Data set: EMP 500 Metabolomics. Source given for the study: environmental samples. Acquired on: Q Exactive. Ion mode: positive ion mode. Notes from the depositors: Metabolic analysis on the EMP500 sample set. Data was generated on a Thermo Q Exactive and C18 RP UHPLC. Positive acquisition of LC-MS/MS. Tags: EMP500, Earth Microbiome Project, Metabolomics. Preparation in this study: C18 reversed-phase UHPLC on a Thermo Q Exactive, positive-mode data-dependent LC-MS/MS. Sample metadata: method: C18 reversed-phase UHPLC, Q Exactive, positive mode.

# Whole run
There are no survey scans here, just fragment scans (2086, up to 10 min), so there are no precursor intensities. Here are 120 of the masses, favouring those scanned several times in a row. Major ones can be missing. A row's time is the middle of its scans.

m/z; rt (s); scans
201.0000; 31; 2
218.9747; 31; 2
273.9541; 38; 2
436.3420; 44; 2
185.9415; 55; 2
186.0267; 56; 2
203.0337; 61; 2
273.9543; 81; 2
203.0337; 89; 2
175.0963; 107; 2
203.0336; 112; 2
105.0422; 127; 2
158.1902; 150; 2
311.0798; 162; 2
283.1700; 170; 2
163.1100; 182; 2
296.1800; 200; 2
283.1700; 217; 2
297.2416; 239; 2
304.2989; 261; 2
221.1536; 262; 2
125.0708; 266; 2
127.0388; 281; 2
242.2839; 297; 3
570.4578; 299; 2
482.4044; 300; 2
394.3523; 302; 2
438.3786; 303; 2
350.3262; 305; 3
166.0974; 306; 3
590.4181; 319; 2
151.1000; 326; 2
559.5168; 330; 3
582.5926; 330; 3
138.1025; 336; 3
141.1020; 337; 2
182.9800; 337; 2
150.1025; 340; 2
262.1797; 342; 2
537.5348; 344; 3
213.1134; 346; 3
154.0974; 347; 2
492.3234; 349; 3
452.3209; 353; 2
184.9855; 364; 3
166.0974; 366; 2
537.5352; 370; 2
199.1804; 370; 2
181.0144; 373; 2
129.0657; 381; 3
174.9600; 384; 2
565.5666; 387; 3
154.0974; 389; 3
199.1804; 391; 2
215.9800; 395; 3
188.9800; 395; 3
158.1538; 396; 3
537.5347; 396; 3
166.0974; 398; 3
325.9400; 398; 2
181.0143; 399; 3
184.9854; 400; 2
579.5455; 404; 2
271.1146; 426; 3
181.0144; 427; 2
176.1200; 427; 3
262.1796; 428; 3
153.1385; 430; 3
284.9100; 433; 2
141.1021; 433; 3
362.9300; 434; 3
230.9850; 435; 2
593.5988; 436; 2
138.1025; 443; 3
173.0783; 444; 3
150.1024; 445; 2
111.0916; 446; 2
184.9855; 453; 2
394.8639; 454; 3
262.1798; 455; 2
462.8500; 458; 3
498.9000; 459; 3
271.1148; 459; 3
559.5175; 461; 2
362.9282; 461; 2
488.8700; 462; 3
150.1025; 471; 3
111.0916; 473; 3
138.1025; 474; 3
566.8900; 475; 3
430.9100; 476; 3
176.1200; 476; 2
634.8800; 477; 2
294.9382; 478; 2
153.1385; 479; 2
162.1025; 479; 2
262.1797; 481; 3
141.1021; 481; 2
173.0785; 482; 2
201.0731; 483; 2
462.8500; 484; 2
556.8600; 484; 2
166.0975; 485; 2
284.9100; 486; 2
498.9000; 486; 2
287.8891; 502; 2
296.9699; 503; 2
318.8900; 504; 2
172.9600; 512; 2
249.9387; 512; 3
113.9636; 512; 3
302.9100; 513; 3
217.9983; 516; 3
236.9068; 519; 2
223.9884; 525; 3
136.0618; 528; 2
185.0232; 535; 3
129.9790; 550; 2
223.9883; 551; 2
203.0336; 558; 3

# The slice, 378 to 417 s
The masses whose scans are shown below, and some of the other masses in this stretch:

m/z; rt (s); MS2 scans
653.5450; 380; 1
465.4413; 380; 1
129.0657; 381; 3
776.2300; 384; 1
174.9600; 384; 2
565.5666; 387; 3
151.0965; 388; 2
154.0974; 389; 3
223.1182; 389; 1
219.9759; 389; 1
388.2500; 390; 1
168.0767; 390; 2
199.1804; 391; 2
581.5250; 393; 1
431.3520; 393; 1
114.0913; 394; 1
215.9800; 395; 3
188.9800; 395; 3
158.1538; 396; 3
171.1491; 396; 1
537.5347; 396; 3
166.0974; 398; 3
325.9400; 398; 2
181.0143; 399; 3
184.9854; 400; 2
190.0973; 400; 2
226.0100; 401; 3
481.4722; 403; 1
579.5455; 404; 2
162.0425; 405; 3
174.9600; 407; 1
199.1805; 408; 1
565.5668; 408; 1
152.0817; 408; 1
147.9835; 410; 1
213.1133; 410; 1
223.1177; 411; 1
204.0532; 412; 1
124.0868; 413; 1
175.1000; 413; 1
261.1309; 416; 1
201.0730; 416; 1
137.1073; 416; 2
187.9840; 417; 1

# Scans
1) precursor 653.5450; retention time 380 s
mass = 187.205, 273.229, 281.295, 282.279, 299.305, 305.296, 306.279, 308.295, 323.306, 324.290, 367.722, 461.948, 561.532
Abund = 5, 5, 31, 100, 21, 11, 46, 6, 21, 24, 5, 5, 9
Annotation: C38H73N2O6+; most likely C38H72N2O6 as [M+H]+. No structure assigned. Estimated probability 0.75.
Assigned peaks: 281.295 = C18H37N2+ | 282.279 = C18H36NO+ | 299.305 = C18H39N2O+ | 305.296 = C20H37N2+ | 306.279 = C20H36NO+ | 308.295 = C20H38NO+ | 323.306 = C20H39N2O+ | 324.290 = C20H38NO2+ | 561.532 = C36H69N2O2+ (loss of C2H4O4)

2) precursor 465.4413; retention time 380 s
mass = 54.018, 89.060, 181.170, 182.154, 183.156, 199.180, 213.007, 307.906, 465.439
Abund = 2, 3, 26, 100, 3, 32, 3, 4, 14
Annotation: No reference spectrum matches. Candidate ion formulas, none certain: C29H57N2O2+, score 0.77. If right, neutral C29H56N2O2, [M+H]+. If C29H57N2O2+: fragments: 199.180 C11H23N2O+, 182.154 C11H20NO+, 181.170 C11H21N2+.

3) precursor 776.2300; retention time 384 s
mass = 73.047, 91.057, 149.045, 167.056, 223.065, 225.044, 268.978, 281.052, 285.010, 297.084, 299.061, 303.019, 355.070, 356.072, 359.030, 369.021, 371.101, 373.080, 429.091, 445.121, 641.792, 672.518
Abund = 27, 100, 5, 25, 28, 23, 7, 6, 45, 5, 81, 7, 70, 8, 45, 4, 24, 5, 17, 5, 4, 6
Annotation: Likely siloxane background ion. Estimated probability 0.95.

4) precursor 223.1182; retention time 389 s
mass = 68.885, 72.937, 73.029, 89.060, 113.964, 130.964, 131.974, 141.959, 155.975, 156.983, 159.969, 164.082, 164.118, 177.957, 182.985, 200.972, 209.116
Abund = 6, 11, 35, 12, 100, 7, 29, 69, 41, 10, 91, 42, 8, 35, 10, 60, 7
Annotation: Tentative composition C9H19O6+. Much of the strong signal is not assigned to this ion.

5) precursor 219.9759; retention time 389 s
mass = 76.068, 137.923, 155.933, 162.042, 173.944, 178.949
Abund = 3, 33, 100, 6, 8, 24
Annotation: Likely inorganic or metal-containing ion. Estimated probability 0.80.

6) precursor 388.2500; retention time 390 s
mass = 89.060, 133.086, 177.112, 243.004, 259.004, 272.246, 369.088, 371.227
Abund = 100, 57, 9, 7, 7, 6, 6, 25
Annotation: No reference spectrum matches. Candidate ion formulas, none certain: C20H38NO4S+, score 0.77. Fragments with one fitting formula: 89.060 C4H9O2+. Commonly read as 89.060 (polyethylene glycol unit), though other structures fit.

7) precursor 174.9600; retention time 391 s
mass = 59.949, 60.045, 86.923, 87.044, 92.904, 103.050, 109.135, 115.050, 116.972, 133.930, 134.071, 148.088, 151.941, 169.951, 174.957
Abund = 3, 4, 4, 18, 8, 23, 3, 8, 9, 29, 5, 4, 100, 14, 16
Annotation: Likely inorganic or metal-containing ion. Estimated probability 0.80.

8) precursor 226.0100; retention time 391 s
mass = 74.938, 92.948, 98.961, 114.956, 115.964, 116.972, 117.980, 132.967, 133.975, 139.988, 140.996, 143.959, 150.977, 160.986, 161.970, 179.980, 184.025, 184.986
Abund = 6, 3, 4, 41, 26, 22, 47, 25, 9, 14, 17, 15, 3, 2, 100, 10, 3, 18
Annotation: Likely inorganic or metal-containing ion. Estimated probability 0.80.

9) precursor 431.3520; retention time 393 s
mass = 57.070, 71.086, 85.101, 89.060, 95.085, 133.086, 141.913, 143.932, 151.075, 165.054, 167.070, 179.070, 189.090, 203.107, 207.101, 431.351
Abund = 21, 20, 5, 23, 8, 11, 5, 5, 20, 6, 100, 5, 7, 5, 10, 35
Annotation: Tentative composition C28H47O3+. Estimated probability 0.73.
Candidates for C28H46O3 [M+H]+, with the chance of each: 0.14 CC(=CCC1=C(O)C(C)=C(C)C(=O)C1=O)CCCC(C)CCCC(C)CCCC(C)C | 0.10 CC1=C(C)C2=C(CCC(C)(CCCC(C)CCCC(C)CCCC(C)C)O2)C(=O)C1=O | 0.06 COC1=C(CC=C(C)CCCC(C)CCCC(C)CCCC(C)C)C(=O)C(C)=CC1=O | 0.70 something else
Assigned peaks: 57.070 = C4H9+ | 71.086 = C5H11+ | 85.101 = C6H13+ | 95.085 = C7H11+ | 151.075 = C9H11O2+ | 165.054 = C9H9O3+ | 167.070 = C9H11O3+ | 179.070 = C10H11O3+ | 189.090 = C12H13O2+ | 203.107 = C13H15O2+ | 207.101 = C12H15O3+ | 431.351 = C28H47O3+ precursor

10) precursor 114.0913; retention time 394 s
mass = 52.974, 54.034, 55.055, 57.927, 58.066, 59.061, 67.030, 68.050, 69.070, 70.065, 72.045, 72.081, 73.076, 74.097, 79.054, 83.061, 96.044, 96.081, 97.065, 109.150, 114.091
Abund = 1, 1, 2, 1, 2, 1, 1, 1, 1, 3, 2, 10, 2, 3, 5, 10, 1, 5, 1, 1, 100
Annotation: C6H12NO+; most likely C6H11NO as [M+H]+. No structure assigned. Estimated probability 0.74.
Candidates for C6H11NO [M+H]+, with the chance of each: 0.38 Caprolactam, OC1=NCCCCC1 | 0.04 3-iminohexan-2-one, CCCC(=N)C(C)=O | 0.58 something else
Assigned peaks: 54.034 = C3H4N+ (loss of C3H8O) | 55.055 = C4H7+ (loss of C2H5NO) | 58.066 = C3H8N+ (loss of C3H4O) | 68.050 = C4H6N+ (loss of C2H6O) | 69.070 = C5H9+ (loss of CH3NO) | 70.065 = C4H8N+ (loss of C2H4O) | 72.045 = C3H6NO+ (loss of C3H6) | 72.081 = C4H10N+ (loss of C2H2O) | 79.054 = C6H7+ (loss of H2O + NH3) | 96.081 = C6H10N+ (loss of H2O) | 97.065 = C6H9O+ (loss of NH3) | 114.091 = C6H12NO+ precursor

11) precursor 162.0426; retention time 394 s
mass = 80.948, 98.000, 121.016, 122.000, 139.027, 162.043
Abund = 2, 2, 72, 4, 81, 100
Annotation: Likely calcium adduct ion: CaC2H10N4O2+. Estimated probability 0.67.

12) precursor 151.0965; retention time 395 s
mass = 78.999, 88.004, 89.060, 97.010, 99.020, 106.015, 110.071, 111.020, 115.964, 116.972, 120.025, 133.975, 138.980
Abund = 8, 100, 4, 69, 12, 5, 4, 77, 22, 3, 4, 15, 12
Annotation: The ion is C6H15O4+. Much of the strong signal is not assigned to this ion.

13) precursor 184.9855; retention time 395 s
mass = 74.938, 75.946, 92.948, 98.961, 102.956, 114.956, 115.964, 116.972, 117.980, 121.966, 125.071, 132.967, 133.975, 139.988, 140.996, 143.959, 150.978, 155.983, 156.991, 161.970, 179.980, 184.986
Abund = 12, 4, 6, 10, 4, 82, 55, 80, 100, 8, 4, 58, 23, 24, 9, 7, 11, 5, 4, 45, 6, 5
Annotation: Likely inorganic or metal-containing ion. Estimated probability 0.80.

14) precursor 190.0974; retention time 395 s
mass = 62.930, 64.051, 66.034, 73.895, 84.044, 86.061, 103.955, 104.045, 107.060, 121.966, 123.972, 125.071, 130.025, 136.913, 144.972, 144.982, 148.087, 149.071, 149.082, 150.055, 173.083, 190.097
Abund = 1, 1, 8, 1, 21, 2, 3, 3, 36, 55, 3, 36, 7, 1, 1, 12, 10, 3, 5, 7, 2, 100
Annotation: The ion is C10H12N3O+. Estimated probability 0.99.
Candidates for C10H11N3O [M+H]+, with the chance of each: 0.12 Cc1cc(C)n2c(=O)cc(C)nc2n1 (in silico) | 0.88 something else
Assigned peaks: 66.034 = C4H4N+ (loss of C6H8N2O) | 84.044 = C4H6NO+ (loss of C6H6N2) | 107.060 = C6H7N2+ (loss of C4H5NO) | 125.071 = C6H9N2O+ (loss of C4H3N) | 148.087 = C8H10N3+ (loss of C2H2O) | 149.071 = C8H9N2O+ (loss of C2H3N) | 190.097 = C10H12N3O+ precursor

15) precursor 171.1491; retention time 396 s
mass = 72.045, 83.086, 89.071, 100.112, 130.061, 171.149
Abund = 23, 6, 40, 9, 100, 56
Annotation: C9H19N2O+; most likely C9H18N2O as [M+H]+. No structure assigned.

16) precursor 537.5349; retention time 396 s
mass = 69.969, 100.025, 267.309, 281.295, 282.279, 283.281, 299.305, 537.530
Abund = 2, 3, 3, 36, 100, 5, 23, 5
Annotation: Tentatively N-[2-(hexadecanoylamino)ethyl]hexadecanamide, CCCCCCCCCCCCCCCC(=O)NCCNC(=O)CCCCCCCCCCCCCCC or a related isomer (C34H68N2O2, [M+H]+). Estimated probability 0.68. Likely class: Fatty Acyls.
Assigned peaks: 281.295 = C18H37N2+ | 282.279 = C18H36NO+ | 299.305 = C18H39N2O+ | 537.530 = C34H69N2O2+ precursor

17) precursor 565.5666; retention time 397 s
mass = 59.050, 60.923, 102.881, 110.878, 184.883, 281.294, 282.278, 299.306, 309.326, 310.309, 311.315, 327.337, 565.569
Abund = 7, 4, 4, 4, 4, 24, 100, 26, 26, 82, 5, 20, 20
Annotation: [M+H]+ of C36H72N2O2; probably N-[2-(hexadecanoylamino)ethyl]octadecanamide, CCCCCCCCCCCCCCCCCC(=O)NCCNC(=O)CCCCCCCCCCCCCCC or a near isomer. Estimated probability 0.73. Likely class: Fatty Acyls.
Assigned peaks: 59.050 = C3H7O+ | 281.294 = C18H37N2+ | 282.278 = C18H36NO+ | 299.306 = C18H39N2O+ | 309.326 = C20H41N2+ | 310.309 = C20H40NO+ | 327.337 = C20H43N2O+ | 565.569 = C36H73N2O2+ precursor

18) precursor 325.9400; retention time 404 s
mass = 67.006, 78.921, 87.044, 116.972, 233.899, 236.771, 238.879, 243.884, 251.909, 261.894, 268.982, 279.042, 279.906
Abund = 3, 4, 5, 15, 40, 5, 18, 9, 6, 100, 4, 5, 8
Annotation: Likely inorganic or metal-containing ion. Estimated probability 0.80.

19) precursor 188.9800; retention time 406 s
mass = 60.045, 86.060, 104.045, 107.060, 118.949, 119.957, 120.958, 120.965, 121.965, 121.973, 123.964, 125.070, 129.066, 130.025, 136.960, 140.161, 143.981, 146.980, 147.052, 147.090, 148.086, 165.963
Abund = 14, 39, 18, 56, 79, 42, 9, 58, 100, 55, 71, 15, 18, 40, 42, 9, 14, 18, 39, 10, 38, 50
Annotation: Likely inorganic or metal-containing ion. Estimated probability 0.80.

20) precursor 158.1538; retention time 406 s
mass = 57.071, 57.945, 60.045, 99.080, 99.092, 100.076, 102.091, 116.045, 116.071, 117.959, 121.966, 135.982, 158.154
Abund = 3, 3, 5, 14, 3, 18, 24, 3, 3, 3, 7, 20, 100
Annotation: C9H20NO+; most likely C9H19NO as [M+H]+. No structure assigned. Estimated probability 0.85.
Assigned peaks: 57.071 = C4H9+ (loss of C5H11NO) | 60.045 = C2H6NO+ (loss of C7H14) | 99.080 = C6H11O+ (loss of C3H9N) | 100.076 = C5H10NO+ (loss of C4H10) | 102.091 = C5H12NO+ (loss of C4H8) | 158.154 = C9H20NO+ precursor

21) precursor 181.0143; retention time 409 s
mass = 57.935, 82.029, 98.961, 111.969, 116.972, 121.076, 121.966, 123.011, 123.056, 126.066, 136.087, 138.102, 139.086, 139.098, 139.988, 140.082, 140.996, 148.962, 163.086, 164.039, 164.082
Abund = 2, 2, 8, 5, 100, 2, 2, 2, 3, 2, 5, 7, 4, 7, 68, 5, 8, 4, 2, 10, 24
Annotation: Likely inorganic or metal-containing ion. This scan alone may not settle the call. Estimated probability 0.78.

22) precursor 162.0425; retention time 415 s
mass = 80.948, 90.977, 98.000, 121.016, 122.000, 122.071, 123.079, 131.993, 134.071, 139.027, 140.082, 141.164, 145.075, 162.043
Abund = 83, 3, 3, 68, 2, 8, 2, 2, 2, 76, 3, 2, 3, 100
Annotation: The ion is C6H9KN3+. Another ion of the same compound would help confirm this.

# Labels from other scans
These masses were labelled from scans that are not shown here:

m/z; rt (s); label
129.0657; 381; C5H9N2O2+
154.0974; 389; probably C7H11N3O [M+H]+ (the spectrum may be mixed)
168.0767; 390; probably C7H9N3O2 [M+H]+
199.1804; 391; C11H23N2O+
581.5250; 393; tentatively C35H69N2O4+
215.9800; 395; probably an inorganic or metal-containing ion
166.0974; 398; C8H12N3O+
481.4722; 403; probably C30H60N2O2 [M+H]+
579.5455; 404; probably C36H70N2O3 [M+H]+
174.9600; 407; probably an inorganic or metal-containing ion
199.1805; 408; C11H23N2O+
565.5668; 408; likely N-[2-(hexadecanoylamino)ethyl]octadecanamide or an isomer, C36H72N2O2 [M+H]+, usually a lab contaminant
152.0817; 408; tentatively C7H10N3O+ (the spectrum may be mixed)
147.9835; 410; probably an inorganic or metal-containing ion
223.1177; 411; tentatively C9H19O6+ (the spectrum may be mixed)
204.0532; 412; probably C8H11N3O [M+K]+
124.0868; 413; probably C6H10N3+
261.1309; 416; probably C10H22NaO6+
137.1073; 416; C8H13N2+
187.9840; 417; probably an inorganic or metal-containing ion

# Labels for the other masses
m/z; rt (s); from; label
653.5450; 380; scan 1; probably C38H72N2O6 [M+H]+
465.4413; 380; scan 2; unlabelled
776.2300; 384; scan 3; probably a siloxane background ion
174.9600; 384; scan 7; probably an inorganic or metal-containing ion
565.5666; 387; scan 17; likely N-[2-(hexadecanoylamino)ethyl]octadecanamide or an isomer, C36H72N2O2 [M+H]+, usually a lab contaminant
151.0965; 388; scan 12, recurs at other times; probably C6H15O4+ (the spectrum may be mixed) (perhaps background, or a peak's tail)
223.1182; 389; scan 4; tentatively C9H19O6+ (the spectrum may be mixed)
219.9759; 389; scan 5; probably an inorganic or metal-containing ion
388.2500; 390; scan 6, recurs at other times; unlabelled (perhaps background, or a peak's tail)
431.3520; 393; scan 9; tentatively C28H47O3+
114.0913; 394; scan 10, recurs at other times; probably C6H11NO [M+H]+ (perhaps background, or a peak's tail)
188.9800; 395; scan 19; probably an inorganic or metal-containing ion
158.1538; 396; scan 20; probably C9H19NO [M+H]+
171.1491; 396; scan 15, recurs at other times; probably C9H18N2O [M+H]+ (perhaps background, or a peak's tail)
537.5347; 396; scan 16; tentatively N-[2-(hexadecanoylamino)ethyl]hexadecanamide or an isomer, C34H68N2O2 [M+H]+, usually a lab contaminant
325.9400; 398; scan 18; probably an inorganic or metal-containing ion
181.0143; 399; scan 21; probably an inorganic or metal-containing ion
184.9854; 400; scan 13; probably an inorganic or metal-containing ion
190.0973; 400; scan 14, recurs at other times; C10H12N3O+ (perhaps background, or a peak's tail)
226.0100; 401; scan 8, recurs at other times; probably an inorganic or metal-containing ion (perhaps background, or a peak's tail)
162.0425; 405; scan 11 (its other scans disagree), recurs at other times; probably a calcium adduct ion (perhaps background, or a peak's tail)
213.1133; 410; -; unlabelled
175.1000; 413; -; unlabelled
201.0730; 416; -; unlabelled